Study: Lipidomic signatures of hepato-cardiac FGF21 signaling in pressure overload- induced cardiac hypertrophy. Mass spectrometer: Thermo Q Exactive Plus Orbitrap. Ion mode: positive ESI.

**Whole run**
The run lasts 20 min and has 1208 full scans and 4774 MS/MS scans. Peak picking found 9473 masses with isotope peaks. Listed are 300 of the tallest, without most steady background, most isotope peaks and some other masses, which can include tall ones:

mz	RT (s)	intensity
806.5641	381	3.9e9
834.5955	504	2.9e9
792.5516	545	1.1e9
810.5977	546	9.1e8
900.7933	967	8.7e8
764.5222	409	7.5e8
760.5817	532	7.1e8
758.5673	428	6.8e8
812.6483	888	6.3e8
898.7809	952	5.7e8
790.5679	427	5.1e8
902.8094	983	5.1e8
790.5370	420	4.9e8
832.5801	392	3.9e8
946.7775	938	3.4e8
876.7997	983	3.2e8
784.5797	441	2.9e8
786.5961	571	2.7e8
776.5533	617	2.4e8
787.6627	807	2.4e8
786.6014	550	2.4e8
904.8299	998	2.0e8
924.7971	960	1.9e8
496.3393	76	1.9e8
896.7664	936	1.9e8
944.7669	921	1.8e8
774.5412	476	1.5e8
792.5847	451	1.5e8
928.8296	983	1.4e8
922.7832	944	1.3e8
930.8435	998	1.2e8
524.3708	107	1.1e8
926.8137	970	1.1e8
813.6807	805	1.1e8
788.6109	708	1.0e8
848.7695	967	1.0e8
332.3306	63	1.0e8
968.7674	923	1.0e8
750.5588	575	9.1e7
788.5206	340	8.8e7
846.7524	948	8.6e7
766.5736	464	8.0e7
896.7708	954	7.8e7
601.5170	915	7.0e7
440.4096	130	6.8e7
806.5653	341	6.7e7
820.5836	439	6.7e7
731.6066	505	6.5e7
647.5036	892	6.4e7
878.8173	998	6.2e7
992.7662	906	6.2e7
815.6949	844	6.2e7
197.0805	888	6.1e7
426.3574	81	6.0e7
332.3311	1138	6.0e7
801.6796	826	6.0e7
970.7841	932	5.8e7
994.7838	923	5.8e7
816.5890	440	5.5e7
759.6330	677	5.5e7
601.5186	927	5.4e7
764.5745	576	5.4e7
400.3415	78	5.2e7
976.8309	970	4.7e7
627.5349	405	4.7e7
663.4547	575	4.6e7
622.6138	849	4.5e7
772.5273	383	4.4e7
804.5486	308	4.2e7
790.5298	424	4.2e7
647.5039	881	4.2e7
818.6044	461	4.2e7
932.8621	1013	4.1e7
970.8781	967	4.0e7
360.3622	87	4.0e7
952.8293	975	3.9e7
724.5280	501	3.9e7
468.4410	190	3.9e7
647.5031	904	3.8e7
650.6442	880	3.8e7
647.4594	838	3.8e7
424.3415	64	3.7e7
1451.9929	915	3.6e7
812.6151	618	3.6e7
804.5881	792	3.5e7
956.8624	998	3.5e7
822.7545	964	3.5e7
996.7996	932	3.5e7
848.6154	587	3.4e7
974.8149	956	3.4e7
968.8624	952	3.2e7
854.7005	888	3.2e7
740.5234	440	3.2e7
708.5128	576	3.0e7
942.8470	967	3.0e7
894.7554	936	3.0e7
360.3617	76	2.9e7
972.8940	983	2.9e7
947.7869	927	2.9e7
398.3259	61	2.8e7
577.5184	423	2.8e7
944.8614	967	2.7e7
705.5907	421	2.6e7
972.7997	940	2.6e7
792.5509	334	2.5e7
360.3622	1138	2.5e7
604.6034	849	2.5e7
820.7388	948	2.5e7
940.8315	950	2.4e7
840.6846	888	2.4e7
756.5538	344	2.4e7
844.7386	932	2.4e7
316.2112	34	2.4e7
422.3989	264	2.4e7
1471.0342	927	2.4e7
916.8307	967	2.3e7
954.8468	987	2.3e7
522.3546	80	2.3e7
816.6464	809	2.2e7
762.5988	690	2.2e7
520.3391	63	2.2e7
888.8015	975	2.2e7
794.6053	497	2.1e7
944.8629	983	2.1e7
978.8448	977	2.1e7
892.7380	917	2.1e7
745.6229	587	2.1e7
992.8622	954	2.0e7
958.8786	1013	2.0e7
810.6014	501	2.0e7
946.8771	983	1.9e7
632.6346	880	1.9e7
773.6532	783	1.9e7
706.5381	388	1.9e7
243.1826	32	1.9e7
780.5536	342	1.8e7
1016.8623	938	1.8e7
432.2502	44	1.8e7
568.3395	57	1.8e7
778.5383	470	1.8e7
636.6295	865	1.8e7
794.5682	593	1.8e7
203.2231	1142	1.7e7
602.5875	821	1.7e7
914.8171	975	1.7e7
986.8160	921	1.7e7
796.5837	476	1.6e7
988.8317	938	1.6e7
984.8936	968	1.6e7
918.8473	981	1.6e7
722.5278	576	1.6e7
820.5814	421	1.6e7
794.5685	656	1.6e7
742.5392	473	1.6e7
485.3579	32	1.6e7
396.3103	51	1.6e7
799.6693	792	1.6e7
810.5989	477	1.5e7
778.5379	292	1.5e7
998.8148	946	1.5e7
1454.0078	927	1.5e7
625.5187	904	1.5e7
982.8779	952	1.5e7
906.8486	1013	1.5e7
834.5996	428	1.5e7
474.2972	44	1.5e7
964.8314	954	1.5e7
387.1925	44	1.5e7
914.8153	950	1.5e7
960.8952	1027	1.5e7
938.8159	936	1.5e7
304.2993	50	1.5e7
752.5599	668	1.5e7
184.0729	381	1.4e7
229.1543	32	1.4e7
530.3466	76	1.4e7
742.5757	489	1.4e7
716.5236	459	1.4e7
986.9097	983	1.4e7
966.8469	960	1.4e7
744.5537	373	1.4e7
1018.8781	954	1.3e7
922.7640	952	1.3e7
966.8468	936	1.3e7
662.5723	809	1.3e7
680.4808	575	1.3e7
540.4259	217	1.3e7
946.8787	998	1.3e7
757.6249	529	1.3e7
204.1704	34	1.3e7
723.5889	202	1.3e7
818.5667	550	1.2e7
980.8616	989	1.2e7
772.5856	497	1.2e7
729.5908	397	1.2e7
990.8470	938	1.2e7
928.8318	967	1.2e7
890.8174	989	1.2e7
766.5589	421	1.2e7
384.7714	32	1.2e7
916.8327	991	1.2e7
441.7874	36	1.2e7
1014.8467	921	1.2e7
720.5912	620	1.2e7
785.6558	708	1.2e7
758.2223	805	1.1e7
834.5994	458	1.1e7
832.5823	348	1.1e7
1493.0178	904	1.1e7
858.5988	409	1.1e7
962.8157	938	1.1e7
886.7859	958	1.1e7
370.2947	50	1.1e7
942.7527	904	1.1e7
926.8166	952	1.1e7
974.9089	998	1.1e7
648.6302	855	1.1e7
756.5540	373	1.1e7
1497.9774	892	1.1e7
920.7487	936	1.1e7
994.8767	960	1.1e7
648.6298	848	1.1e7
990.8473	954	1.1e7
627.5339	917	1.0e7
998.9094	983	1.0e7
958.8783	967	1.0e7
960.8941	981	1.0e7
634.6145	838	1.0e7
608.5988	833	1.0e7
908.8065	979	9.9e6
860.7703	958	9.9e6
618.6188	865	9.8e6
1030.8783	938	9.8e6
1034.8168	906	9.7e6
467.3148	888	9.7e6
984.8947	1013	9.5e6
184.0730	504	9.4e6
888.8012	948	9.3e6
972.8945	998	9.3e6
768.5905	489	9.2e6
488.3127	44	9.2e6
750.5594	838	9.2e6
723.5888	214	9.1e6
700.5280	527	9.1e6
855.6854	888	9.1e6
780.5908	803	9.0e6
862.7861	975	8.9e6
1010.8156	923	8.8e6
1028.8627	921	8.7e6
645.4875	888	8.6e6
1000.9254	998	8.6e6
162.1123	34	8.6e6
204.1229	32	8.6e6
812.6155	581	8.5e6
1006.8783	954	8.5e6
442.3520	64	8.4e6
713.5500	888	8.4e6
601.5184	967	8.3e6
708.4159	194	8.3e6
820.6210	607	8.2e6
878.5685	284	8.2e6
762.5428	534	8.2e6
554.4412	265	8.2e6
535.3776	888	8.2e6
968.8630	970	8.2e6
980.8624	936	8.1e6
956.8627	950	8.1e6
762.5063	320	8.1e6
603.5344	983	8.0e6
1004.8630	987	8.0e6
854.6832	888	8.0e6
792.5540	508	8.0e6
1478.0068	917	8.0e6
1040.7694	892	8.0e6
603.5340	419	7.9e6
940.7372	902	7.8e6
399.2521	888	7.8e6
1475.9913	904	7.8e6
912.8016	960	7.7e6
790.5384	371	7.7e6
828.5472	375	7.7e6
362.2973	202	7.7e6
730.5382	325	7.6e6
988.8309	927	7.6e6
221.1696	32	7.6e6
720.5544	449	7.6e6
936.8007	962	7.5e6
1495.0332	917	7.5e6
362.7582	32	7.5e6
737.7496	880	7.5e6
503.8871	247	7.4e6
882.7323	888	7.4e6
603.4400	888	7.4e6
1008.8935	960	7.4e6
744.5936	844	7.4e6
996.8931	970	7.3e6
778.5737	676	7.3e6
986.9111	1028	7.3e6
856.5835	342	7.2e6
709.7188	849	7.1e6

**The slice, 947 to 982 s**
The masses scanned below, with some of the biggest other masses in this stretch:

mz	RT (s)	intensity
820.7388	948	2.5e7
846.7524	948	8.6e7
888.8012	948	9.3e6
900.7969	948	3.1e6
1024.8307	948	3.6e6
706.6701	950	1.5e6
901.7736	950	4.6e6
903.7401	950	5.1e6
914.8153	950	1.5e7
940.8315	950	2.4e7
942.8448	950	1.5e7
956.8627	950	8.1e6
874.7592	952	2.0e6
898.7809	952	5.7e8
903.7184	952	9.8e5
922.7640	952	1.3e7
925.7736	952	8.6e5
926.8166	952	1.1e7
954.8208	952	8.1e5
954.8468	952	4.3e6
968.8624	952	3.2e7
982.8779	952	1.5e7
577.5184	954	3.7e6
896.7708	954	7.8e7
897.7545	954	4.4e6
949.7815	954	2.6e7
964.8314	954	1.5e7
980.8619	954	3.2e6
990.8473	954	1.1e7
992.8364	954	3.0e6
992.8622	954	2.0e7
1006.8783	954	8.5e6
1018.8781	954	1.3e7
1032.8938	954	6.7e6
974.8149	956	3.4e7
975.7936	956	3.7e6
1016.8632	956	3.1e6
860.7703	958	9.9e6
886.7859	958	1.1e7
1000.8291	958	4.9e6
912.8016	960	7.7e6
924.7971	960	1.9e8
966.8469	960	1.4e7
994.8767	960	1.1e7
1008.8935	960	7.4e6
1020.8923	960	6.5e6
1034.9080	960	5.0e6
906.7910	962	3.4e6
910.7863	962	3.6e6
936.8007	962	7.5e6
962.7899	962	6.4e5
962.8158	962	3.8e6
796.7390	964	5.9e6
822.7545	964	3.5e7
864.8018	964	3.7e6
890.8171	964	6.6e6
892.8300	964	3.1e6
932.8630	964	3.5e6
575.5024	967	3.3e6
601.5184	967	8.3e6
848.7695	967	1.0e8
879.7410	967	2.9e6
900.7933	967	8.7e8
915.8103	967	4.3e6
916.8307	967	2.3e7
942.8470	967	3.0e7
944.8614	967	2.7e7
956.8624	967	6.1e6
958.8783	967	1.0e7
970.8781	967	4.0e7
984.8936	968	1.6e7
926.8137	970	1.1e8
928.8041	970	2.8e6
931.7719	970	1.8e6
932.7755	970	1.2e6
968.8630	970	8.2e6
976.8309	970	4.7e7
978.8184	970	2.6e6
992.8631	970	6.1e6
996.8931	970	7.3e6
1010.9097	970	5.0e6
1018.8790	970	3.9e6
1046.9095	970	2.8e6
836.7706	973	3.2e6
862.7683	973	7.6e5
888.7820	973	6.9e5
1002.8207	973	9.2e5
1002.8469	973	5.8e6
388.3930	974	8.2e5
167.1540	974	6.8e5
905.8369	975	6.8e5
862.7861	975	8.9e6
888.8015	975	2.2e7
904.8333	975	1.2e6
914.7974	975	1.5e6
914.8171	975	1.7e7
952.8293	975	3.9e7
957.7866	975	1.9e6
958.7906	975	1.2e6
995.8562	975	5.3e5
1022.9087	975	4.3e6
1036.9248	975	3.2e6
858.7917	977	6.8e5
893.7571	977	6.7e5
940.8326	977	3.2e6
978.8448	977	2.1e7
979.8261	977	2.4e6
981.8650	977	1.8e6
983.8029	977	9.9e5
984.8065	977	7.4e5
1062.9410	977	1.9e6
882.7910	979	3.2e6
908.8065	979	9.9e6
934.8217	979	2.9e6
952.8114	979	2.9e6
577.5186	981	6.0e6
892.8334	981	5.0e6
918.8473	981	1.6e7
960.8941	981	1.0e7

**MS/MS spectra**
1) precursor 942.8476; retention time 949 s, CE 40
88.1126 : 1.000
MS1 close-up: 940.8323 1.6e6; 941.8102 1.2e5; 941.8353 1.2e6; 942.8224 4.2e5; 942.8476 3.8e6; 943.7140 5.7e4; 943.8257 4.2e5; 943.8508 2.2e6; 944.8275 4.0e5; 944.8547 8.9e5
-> Best ion formula, uncertain: C60H112NO6+. Estimated probability 0.81.

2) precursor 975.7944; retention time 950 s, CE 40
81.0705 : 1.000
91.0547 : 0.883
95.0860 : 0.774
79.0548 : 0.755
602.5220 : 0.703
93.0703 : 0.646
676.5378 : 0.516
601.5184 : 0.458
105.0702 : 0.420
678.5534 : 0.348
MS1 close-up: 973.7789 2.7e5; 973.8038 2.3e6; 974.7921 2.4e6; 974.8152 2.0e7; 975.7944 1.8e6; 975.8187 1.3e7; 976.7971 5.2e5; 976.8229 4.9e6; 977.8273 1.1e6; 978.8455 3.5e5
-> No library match. Formula: undetermined. Small ions: 105.0702 C8H9+, 95.0860 C7H11+, 93.0703 C7H9+, 91.0547 C7H7+, 81.0705 C6H9+, 79.0548 C6H7+. The spectrum may be mixed.

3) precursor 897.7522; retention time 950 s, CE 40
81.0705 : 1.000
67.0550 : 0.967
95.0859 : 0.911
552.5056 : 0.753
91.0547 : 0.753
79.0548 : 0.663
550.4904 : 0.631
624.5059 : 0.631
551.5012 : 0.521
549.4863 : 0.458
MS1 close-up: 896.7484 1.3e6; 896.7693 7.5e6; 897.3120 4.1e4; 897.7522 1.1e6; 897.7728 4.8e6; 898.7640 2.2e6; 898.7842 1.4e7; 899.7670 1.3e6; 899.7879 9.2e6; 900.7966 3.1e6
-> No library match. Formula: undetermined. Small ions: 95.0859 C7H11+, 91.0547 C7H7+, 81.0705 C6H9+, 79.0548 C6H7+, 67.0550 C5H7+. The spectrum may be mixed.

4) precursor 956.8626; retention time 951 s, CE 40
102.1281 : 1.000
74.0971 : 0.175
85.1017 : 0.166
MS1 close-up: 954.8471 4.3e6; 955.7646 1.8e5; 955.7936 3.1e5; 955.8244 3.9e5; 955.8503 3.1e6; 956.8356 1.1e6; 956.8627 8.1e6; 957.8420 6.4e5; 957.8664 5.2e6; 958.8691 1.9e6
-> Best ion formula, uncertain: C61H114NO6+. Estimated probability 0.88.
Peak assignments:
- 85.1017 C6H13+

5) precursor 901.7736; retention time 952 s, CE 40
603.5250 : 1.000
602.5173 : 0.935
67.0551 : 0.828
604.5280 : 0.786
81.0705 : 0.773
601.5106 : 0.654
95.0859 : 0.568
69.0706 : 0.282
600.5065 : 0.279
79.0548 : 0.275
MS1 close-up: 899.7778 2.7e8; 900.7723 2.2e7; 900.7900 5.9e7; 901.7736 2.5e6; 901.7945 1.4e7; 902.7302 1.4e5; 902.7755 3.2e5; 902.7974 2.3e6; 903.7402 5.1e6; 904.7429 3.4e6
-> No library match. Formula: undetermined. Small ions: 95.0859 C7H11+, 81.0705 C6H9+, 79.0548 C6H7+, 69.0706 C5H9+, 67.0551 C5H7+. The spectrum may be mixed.

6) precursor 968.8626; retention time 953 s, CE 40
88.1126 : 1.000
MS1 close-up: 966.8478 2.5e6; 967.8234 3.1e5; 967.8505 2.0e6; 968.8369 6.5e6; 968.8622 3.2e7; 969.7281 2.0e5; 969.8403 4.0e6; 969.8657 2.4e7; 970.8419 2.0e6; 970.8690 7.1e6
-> Best ion formula, uncertain: C62H114NO6+. Estimated probability 0.82. Class: Glycerolipids.

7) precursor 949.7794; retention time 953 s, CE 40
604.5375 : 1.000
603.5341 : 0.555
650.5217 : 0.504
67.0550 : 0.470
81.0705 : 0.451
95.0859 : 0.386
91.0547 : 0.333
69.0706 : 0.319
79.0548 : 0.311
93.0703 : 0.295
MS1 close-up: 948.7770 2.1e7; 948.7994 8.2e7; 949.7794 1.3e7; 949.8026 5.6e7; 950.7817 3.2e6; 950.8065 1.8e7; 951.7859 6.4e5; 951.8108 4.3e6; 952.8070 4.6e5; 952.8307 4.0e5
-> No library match. Formula: undetermined. Small ions: 95.0859 C7H11+, 93.0703 C7H9+, 91.0547 C7H7+, 81.0705 C6H9+, 79.0548 C6H7+, 69.0706 C5H9+, 67.0550 C5H7+. The spectrum may be mixed.

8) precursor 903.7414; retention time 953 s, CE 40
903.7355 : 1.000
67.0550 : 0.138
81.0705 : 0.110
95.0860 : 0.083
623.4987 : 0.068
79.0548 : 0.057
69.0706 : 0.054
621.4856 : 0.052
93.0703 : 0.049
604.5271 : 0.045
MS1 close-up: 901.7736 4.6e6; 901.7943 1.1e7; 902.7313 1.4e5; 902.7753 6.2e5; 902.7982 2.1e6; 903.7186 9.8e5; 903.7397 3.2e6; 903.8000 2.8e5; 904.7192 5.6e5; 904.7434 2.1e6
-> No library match. Formula: undetermined. Small ions: 95.0860 C7H11+, 93.0703 C7H9+, 81.0705 C6H9+, 79.0548 C6H7+, 69.0706 C5H9+, 67.0550 C5H7+.

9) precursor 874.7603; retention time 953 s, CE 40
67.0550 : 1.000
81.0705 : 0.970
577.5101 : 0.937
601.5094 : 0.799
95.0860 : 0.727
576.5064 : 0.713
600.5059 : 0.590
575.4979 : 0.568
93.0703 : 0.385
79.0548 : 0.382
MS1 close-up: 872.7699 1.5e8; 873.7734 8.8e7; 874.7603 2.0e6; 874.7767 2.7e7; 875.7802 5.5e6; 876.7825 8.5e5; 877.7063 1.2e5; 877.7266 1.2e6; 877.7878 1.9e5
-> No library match. Formula: undetermined. Small ions: 95.0860 C7H11+, 93.0703 C7H9+, 81.0705 C6H9+, 79.0548 C6H7+, 67.0550 C5H7+. The spectrum may be mixed.

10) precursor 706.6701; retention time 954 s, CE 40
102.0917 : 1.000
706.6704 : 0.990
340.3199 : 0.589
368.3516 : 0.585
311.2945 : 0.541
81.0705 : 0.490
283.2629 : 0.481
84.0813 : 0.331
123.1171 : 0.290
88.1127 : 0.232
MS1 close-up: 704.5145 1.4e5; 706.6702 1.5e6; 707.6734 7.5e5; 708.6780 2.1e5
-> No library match. Formula: undetermined. Small ions: 123.1171 C9H15+, 88.1127 C5H14N+, 84.0813 C5H10N+, 81.0705 C6H9+.

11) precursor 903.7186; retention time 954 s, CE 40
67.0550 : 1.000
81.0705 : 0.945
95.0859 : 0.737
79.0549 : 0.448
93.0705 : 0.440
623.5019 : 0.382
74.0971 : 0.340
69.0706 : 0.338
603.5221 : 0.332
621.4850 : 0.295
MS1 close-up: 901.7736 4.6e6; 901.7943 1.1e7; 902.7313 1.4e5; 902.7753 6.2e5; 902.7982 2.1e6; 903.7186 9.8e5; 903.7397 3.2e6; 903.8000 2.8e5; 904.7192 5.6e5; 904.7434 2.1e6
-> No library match. Formula: undetermined. Small ions: 95.0859 C7H11+, 93.0705 C7H9+, 81.0705 C6H9+, 79.0549 C6H7+, 74.0971 C4H12N+, 69.0706 C5H9+, 67.0550 C5H7+. The spectrum may be mixed.

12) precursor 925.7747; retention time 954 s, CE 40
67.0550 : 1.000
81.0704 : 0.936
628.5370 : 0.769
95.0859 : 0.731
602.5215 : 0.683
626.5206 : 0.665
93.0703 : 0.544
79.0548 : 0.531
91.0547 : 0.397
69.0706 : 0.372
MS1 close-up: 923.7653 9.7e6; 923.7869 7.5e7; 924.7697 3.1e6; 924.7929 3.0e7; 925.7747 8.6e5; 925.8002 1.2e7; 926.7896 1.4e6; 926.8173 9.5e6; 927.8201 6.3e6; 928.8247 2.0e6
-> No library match. Formula: undetermined. Small ions: 95.0859 C7H11+, 93.0703 C7H9+, 91.0547 C7H7+, 81.0704 C6H9+, 79.0548 C6H7+, 69.0706 C5H9+, 67.0550 C5H7+. The spectrum may be mixed.

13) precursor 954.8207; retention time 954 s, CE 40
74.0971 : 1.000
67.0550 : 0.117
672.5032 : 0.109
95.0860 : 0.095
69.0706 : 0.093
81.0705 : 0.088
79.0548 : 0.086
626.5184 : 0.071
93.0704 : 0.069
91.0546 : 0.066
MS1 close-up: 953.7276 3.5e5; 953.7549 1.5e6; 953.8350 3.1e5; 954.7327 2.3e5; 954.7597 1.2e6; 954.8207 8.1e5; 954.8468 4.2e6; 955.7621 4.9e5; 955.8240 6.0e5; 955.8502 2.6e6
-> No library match. Formula: undetermined. Small ions: 95.0860 C7H11+, 93.0704 C7H9+, 91.0546 C7H7+, 81.0705 C6H9+, 79.0548 C6H7+, 74.0971 C4H12N+, 69.0706 C5H9+, 67.0550 C5H7+. The spectrum may be mixed.

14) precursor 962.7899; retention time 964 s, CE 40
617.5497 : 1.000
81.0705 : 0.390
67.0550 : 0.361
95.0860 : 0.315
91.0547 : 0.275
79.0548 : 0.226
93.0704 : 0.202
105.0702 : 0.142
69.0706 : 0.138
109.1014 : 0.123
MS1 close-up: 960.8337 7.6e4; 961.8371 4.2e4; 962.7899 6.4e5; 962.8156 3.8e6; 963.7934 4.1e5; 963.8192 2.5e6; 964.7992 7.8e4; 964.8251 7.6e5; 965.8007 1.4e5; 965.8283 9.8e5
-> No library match. Formula: undetermined. Small ions: 109.1014 C8H13+, 105.0702 C8H9+, 95.0860 C7H11+, 93.0704 C7H9+, 91.0547 C7H7+, 81.0705 C6H9+, 79.0548 C6H7+, 69.0706 C5H9+, 67.0550 C5H7+. The spectrum may be mixed.

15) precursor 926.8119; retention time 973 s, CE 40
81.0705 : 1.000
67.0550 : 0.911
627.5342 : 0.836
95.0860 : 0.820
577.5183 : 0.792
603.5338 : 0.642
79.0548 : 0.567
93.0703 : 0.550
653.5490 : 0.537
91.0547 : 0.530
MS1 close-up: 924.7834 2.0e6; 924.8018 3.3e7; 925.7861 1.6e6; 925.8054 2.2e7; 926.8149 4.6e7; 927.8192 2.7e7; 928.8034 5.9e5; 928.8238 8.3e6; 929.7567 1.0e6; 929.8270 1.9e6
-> Best ion formula, uncertain: C59H106NO6+.

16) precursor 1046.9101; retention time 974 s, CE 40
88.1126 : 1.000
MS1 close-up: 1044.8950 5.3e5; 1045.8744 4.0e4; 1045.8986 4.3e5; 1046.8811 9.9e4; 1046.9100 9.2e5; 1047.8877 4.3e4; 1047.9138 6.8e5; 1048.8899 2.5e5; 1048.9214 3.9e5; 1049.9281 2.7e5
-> Best ion formula, uncertain: C68H120NO6+. Estimated probability 0.79. Class: Glycerolipids.

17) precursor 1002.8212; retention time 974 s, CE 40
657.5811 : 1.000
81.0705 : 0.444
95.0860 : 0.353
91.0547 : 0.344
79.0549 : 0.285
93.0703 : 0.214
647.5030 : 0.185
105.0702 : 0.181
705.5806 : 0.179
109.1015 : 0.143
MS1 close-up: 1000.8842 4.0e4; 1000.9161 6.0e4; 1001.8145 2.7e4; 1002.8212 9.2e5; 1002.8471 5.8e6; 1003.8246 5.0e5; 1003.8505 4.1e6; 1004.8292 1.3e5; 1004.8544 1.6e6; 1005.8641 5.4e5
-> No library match. Formula: undetermined. Small ions: 109.1015 C8H13+, 105.0702 C8H9+, 95.0860 C7H11+, 93.0703 C7H9+, 91.0547 C7H7+, 81.0705 C6H9+, 79.0549 C6H7+. The spectrum may be mixed.

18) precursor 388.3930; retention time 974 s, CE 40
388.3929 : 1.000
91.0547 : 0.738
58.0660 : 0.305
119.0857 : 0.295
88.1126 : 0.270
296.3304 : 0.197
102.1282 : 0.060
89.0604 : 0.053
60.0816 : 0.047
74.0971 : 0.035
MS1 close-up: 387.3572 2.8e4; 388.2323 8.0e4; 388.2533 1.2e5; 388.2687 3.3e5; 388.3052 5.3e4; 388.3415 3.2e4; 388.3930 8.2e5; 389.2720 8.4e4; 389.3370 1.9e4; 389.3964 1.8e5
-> [M]+ of C27H50N; probably N-Benzyldimethylstearyl ammonium, CCCCCCCCCCCCCCCCCC[N+](C)(C)Cc1ccccc1 or a near isomer. Estimated probability 0.80. Class: Benzene and substituted derivatives.
Peak assignments:
- 388.3929 C27H50N+ precursor
- 119.0857 C9H11+
- 102.1282 C6H16N+
- 91.0547 C7H7+
- 88.1126 C5H14N+
- 74.0971 C4H12N+
- 60.0816 C3H10N+
- 58.0660 C3H8N+

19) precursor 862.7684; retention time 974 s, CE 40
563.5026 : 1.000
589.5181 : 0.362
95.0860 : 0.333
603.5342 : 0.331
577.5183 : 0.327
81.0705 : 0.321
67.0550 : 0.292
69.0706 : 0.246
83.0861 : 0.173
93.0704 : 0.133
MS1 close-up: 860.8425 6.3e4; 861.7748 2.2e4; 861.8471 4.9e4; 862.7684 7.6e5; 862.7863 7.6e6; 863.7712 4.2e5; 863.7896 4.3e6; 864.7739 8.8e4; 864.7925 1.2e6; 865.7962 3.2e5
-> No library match. Formula: undetermined. Small ions: 95.0860 C7H11+, 93.0704 C7H9+, 83.0861 C6H11+, 81.0705 C6H9+, 69.0706 C5H9+, 67.0550 C5H7+. The spectrum may be mixed.

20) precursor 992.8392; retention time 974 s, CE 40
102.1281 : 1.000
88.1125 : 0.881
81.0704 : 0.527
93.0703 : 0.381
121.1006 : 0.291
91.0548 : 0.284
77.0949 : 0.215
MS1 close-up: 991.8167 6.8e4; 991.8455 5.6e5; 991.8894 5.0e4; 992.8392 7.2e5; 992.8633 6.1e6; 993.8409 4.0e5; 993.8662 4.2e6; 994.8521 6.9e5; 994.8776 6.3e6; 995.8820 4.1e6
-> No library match. Formula: undetermined. Small ions: 102.1281 C6H16N+, 93.0703 C7H9+, 91.0548 C7H7+, 88.1125 C5H14N+, 81.0704 C6H9+. The spectrum may be mixed.

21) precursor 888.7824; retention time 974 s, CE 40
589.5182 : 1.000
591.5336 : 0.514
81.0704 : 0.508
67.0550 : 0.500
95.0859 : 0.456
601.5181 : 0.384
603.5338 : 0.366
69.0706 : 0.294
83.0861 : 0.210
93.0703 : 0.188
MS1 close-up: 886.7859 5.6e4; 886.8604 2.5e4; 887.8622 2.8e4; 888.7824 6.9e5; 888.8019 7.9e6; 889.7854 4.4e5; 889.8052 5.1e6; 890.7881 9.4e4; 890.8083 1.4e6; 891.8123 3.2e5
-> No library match. Formula: undetermined. Small ions: 95.0859 C7H11+, 93.0703 C7H9+, 83.0861 C6H11+, 81.0704 C6H9+, 69.0706 C5H9+, 67.0550 C5H7+. The spectrum may be mixed.

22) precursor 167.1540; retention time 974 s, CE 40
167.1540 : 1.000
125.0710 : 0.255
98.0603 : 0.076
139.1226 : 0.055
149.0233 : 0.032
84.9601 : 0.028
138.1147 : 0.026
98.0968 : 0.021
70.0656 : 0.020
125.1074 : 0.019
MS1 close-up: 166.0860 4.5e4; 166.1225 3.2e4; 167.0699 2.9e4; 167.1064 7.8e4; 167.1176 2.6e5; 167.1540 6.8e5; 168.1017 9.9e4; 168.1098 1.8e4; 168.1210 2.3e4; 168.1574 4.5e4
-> Best ion formula, uncertain: C10H19N2+.

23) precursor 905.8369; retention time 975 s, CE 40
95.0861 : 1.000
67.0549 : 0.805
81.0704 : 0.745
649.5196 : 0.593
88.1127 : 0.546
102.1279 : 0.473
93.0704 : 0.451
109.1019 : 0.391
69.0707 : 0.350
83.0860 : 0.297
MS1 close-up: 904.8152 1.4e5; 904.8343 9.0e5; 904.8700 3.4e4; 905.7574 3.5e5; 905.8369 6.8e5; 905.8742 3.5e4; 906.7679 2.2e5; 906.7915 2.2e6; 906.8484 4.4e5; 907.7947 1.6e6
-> Best ion formula, uncertain: C57H110NO6+. The selected precursor is its M+1 isotope peak. Estimated probability 0.76.

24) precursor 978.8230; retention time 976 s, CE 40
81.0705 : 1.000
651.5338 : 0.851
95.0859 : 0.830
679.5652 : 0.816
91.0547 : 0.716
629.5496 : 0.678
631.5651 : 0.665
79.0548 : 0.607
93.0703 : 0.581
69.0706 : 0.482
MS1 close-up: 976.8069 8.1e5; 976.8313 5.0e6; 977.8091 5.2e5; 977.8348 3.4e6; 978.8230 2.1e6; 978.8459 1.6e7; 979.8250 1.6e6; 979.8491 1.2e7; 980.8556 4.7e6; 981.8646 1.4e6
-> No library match. Formula: undetermined. Small ions: 95.0859 C7H11+, 93.0703 C7H9+, 91.0547 C7H7+, 81.0705 C6H9+, 79.0548 C6H7+, 69.0706 C5H9+. The spectrum may be mixed.

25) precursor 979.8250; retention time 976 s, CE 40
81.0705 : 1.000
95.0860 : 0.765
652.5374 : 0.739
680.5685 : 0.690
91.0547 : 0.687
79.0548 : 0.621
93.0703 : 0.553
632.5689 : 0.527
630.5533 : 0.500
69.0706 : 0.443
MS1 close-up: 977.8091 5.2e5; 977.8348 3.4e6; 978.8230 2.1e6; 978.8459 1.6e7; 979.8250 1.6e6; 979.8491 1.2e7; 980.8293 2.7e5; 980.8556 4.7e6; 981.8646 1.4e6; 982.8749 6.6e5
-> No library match. Formula: undetermined. Small ions: 95.0860 C7H11+, 93.0703 C7H9+, 91.0547 C7H7+, 81.0705 C6H9+, 79.0548 C6H7+, 69.0706 C5H9+. The spectrum may be mixed.

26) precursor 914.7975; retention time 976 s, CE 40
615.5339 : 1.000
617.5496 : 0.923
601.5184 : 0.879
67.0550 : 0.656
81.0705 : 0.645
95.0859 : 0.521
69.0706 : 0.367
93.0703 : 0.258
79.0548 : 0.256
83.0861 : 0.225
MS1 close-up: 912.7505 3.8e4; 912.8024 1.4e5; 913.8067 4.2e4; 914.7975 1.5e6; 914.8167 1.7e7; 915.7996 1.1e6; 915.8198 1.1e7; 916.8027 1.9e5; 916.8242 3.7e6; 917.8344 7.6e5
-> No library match. Formula: undetermined. Small ions: 95.0859 C7H11+, 93.0703 C7H9+, 83.0861 C6H11+, 81.0705 C6H9+, 79.0548 C6H7+, 69.0706 C5H9+, 67.0550 C5H7+. The spectrum may be mixed.

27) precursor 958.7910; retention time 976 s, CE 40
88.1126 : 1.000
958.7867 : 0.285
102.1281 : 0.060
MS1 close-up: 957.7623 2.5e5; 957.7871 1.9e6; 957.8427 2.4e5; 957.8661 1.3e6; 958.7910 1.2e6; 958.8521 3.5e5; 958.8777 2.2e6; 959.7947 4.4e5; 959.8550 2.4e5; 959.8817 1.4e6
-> Best ion formula, uncertain: C61H106NaO6+. The selected precursor is its M+1 isotope peak. The spectrum may be mixed.

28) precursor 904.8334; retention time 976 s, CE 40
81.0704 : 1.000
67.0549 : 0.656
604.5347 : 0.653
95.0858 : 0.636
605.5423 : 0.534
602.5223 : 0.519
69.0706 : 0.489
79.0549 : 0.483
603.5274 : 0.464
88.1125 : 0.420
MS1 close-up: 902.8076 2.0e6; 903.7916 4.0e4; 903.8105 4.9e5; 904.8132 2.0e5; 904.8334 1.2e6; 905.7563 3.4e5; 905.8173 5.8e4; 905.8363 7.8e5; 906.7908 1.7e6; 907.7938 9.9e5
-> Best ion formula, uncertain: C57H110NO6+. Estimated probability 0.77.
Peak assignments:
- 605.5423 C38H71NO4+•
- 604.5347 C38H70NO4+
- 603.5274 C38H69NO4+•
- 95.0858 C7H11+
- 81.0704 C6H9+
- 79.0549 C6H7+
- 69.0706 C5H9+
- 67.0549 C5H7+

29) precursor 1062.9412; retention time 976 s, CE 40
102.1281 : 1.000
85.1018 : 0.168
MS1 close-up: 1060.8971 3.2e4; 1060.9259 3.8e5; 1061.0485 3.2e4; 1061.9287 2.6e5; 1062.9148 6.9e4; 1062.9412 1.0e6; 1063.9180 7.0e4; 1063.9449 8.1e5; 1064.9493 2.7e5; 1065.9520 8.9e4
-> Best ion formula, uncertain: C69H124NO6+. Estimated probability 0.79.
Peak assignments:
- 85.1018 C6H13+

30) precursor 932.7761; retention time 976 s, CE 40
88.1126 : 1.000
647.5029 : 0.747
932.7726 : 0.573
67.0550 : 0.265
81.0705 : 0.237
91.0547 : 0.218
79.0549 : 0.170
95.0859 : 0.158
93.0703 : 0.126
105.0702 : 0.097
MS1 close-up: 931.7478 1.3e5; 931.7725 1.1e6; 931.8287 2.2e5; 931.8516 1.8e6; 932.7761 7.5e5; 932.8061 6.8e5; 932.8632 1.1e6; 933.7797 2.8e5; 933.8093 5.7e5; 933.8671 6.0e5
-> Best ion formula, uncertain: C59H104NaO6+. The selected precursor is its M+1 isotope peak. Estimated probability 0.79. The spectrum may be mixed.

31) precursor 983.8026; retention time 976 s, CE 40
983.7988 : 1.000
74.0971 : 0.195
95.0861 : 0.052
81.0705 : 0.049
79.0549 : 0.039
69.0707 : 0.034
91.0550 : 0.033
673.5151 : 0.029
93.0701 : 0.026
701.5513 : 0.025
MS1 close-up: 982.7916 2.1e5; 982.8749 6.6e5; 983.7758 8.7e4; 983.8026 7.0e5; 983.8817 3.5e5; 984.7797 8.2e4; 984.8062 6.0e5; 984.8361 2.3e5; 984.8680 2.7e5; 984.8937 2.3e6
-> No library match. Formula: undetermined. Small ions: 95.0861 C7H11+, 93.0701 C7H9+, 91.0550 C7H7+, 81.0705 C6H9+, 79.0549 C6H7+, 74.0971 C4H12N+, 69.0707 C5H9+.

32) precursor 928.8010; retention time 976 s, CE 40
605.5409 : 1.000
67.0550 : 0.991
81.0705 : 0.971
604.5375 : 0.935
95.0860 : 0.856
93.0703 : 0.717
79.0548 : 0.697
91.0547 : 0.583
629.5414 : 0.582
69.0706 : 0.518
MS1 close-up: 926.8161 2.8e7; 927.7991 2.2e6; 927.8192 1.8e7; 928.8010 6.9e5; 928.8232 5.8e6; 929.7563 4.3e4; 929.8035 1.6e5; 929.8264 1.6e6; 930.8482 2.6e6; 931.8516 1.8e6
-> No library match. Formula: undetermined. Small ions: 95.0860 C7H11+, 93.0703 C7H9+, 91.0547 C7H7+, 81.0705 C6H9+, 79.0548 C6H7+, 69.0706 C5H9+, 67.0550 C5H7+. The spectrum may be mixed.

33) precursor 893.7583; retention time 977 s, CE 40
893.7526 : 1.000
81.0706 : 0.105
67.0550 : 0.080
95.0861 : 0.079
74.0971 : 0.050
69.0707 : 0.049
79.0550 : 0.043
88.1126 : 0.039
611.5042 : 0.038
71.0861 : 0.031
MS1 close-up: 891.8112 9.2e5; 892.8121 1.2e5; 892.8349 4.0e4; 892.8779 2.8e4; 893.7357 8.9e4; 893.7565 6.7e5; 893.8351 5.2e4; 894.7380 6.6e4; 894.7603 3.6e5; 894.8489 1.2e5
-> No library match. Formula: undetermined. Small ions: 95.0861 C7H11+, 88.1126 C5H14N+, 81.0706 C6H9+, 79.0550 C6H7+, 74.0971 C4H12N+, 71.0861 C5H11+, 69.0707 C5H9+, 67.0550 C5H7+.

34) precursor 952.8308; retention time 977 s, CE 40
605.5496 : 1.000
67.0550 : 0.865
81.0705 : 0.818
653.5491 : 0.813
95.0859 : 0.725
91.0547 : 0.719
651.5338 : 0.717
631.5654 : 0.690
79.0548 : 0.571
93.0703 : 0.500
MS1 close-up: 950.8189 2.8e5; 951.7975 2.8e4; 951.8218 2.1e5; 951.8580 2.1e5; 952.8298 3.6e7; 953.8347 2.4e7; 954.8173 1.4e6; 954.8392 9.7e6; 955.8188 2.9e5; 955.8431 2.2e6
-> [M+NH4]+ of TG 58:6, C61H106O6 (rule-based lipid annotation).
Peak assignments:
- 653.5491 C43H73O4+
- 651.5338 C43H71O4+
- 631.5654 C41H75O4+
- 605.5496 C39H73O4+
- 95.0859 C7H11+
- 93.0703 C7H9+
- 91.0547 C7H7+
- 81.0705 C6H9+
- 79.0548 C6H7+
- 67.0550 C5H7+

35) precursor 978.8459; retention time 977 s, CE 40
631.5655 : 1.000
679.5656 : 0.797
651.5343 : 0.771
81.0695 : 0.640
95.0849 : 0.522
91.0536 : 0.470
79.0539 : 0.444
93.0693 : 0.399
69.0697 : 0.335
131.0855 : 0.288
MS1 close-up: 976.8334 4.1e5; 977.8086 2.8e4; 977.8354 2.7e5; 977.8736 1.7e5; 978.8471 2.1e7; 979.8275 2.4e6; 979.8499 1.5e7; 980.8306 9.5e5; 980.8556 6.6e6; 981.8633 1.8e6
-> triacylglycerol; TG 60:7; C63H108O6; [M+NH4]+.
Peak assignments:
- 679.5656 C45H75O4+
- 651.5343 C43H71O4+
- 631.5655 C41H75O4+
- 131.0855 C10H11+
- 95.0849 C7H11+
- 93.0693 C7H9+
- 91.0536 C7H7+
- 81.0695 C6H9+
- 79.0539 C6H7+
- 69.0697 C5H9+

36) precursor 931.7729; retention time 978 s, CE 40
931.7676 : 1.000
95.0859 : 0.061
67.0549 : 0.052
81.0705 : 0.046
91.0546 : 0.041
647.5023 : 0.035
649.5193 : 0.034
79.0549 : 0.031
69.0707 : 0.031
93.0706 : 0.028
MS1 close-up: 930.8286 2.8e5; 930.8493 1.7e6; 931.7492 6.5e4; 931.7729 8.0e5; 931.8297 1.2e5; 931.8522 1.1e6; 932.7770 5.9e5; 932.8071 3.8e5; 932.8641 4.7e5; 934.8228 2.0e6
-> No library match. Formula: undetermined. Small ions: 95.0859 C7H11+, 93.0706 C7H9+, 91.0546 C7H7+, 81.0705 C6H9+, 79.0549 C6H7+, 69.0707 C5H9+, 67.0549 C5H7+. The spectrum may be mixed.

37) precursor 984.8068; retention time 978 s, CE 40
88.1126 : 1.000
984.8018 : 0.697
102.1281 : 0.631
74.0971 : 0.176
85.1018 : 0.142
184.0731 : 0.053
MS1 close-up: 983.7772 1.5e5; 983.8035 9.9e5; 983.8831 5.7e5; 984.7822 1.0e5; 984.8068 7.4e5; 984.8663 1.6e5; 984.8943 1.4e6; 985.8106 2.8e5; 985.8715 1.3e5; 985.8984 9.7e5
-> The ion is C63H108NaO6+. The selected precursor is its M+1 isotope peak. The spectrum may be mixed.

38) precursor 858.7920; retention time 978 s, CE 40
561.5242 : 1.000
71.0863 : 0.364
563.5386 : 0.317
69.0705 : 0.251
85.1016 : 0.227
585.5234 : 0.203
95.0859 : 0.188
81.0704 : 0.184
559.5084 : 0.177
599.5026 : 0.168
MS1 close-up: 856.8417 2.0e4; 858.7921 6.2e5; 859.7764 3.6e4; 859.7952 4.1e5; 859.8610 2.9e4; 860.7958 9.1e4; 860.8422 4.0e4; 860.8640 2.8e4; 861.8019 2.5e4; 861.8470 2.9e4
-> Best ion formula, uncertain: C55H104NO5+. Estimated probability 0.69.
Peak assignments:
- 585.5234 C39H69O3+
- 563.5386 C37H71O3+
- 561.5242 C37H69O3+
- 559.5084 C37H67O3+
- 95.0859 C7H11+
- 85.1016 C6H13+
- 81.0704 C6H9+
- 71.0863 C5H11+
- 69.0705 C5H9+

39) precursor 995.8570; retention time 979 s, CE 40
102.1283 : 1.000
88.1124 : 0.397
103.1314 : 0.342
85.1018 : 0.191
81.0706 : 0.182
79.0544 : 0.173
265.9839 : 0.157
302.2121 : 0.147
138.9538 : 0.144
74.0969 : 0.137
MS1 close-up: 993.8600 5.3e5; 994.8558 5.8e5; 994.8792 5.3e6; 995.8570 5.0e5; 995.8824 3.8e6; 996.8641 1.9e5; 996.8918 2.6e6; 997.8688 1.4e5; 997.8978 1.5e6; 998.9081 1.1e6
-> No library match. Formula: undetermined. Small ions: 102.1283 C6H16N+, 88.1124 C5H14N+, 85.1018 C6H13+, 81.0706 C6H9+, 79.0544 C6H7+, 74.0969 C4H12N+. The spectrum may be mixed.

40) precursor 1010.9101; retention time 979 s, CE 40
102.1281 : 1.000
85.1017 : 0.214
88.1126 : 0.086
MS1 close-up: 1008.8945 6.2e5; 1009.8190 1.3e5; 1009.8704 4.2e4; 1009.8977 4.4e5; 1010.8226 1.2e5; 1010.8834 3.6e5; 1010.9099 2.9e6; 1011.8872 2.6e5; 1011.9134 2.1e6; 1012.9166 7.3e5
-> The ion is C65H120NO6+. Estimated probability 0.92. Class: Glycerolipids. A better scan would help confirm this.
Peak assignments:
- 85.1017 C6H13+

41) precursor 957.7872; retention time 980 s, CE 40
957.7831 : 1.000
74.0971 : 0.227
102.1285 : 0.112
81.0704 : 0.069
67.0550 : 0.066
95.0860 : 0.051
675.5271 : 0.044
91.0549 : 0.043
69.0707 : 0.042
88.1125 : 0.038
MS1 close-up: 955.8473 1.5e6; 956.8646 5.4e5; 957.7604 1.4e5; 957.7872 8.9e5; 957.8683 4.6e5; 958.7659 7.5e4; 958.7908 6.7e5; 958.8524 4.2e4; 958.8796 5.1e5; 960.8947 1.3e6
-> Comes out with scan 34, and the two masses fit one molecule, C61H106O6, as [M+NH4]+ there and [M+Na]+ here. From this scan alone: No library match. Formula: undetermined. Small ions: 102.1285 C6H16N+, 95.0860 C7H11+, 91.0549 C7H7+, 88.1125 C5H14N+, 81.0704 C6H9+, 74.0971 C4H12N+, 69.0707 C5H9+, 67.0550 C5H7+.

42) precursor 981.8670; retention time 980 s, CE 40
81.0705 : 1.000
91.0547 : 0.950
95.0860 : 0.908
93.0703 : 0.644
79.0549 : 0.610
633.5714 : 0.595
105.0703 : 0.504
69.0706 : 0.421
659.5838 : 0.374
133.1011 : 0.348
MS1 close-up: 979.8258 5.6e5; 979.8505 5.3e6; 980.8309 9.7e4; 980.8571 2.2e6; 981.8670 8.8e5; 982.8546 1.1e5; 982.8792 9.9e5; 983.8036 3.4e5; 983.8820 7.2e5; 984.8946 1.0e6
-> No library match. Formula: undetermined. Small ions: 133.1011 C10H13+, 105.0703 C8H9+, 95.0860 C7H11+, 93.0703 C7H9+, 91.0547 C7H7+, 81.0705 C6H9+, 79.0549 C6H7+, 69.0706 C5H9+.

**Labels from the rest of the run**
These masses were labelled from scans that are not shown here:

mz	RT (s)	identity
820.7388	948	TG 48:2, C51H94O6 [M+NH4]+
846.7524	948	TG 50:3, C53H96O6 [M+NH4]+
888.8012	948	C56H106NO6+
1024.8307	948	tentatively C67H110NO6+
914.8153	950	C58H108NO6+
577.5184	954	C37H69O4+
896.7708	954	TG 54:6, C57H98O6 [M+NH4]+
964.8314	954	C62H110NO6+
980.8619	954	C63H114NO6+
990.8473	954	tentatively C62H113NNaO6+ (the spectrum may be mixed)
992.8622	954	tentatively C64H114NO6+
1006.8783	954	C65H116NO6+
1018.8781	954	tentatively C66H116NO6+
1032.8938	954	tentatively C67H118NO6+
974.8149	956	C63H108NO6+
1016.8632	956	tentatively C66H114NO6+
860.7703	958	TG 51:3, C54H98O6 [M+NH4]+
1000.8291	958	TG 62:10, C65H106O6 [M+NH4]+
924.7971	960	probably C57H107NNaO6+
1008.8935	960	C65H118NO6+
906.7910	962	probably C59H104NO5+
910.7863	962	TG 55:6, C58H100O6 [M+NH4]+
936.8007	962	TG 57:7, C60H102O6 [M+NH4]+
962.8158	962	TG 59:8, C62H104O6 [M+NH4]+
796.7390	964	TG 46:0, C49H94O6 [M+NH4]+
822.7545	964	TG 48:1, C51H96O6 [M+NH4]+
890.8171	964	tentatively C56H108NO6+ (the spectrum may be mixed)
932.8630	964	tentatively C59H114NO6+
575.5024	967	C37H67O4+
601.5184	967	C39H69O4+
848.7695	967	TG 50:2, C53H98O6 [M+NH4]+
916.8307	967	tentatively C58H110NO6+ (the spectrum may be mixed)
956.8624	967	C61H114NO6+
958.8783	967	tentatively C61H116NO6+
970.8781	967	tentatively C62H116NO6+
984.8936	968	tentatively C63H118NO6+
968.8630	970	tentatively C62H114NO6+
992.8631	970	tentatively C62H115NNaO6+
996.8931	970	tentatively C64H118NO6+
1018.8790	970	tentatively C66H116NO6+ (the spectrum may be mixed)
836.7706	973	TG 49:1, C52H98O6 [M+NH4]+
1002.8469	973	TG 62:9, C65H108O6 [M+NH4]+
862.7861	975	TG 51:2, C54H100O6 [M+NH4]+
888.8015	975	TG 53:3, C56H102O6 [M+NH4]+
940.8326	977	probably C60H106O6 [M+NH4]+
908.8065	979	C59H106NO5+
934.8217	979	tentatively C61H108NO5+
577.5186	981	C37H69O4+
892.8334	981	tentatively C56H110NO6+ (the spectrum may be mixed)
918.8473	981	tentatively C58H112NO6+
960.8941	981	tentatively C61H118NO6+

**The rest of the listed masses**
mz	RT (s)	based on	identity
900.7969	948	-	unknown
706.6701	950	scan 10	unknown
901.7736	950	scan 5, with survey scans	probably an isotope peak of 898.7766
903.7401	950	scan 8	unknown
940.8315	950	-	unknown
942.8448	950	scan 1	tentatively C60H112NO6+
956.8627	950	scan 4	tentatively C61H114NO6+
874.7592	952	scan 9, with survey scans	probably an isotope peak of 872.7692
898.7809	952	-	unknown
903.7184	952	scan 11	unknown
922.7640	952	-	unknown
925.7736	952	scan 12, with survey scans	probably an isotope peak of 922.7640
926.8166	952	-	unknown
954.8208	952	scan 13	unknown
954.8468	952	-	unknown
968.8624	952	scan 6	tentatively C62H114NO6+
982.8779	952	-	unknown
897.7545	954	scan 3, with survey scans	probably an isotope peak of 896.7524
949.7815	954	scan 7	unknown
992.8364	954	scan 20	unknown
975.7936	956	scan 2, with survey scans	probably an isotope peak of 974.7908
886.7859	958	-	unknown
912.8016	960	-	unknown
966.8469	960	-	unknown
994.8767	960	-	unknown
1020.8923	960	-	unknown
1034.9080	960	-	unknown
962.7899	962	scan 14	unknown
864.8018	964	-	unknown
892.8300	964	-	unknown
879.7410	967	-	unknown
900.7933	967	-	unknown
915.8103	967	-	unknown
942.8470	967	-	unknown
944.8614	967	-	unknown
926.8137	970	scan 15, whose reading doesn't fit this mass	unknown
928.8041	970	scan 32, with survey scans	probably an isotope peak of 926.8137
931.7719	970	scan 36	unknown
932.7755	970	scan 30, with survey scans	probably an isotope peak of 931.7719
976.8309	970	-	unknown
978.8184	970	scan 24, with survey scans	probably an isotope peak of 976.8076
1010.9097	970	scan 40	probably C65H120NO6+
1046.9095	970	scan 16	tentatively C68H120NO6+
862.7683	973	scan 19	unknown
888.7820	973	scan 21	unknown
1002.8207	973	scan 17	unknown
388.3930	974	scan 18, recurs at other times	likely N-Benzyldimethylstearyl ammonium or an isomer, C27H50N [M]+, usually a lab contaminant (perhaps background, or a peak's tail)
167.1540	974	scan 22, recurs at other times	tentatively C10H19N2+ (perhaps background, or a peak's tail)
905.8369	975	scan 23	perhaps an isotope peak of C57H110NO6+
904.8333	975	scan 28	tentatively C57H110NO6+
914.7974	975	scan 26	unknown
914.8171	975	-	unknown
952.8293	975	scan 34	TG 58:6, C61H106O6 [M+NH4]+
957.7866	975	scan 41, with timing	probably [M+Na]+ of the molecule that gives 952.8293 (TG 58:6)
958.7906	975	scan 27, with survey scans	probably an isotope peak of 957.7866
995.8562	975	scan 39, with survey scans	probably an isotope peak of 994.8532
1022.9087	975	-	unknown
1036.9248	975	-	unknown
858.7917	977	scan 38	tentatively C55H104NO5+
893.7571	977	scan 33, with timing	probably [M+Na]+ of the molecule that gives 888.8015 (TG 53:3)
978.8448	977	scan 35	TG 60:7, C63H108O6 [M+NH4]+
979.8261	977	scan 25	unknown
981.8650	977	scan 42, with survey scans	probably an isotope peak of 978.8448
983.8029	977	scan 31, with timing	probably [M+Na]+ of the molecule that gives 978.8448 (TG 60:7)
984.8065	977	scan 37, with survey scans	probably an isotope peak of 983.8029
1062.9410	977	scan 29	tentatively C69H124NO6+
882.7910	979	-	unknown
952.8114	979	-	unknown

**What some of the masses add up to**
- At 975 s, 2 masses probably come from one molecule, TG 58:6 (C61H106O6): 952.8293 [M+NH4]+ and 957.7866 [M+Na]+.
- At 975 s, 2 masses probably come from one molecule, TG 53:3 (C56H102O6): 888.8015 [M+NH4]+ and 893.7571 [M+Na]+.
- At 977 s, 2 masses probably come from one molecule, TG 60:7 (C63H108O6): 978.8448 [M+NH4]+ and 983.8029 [M+Na]+.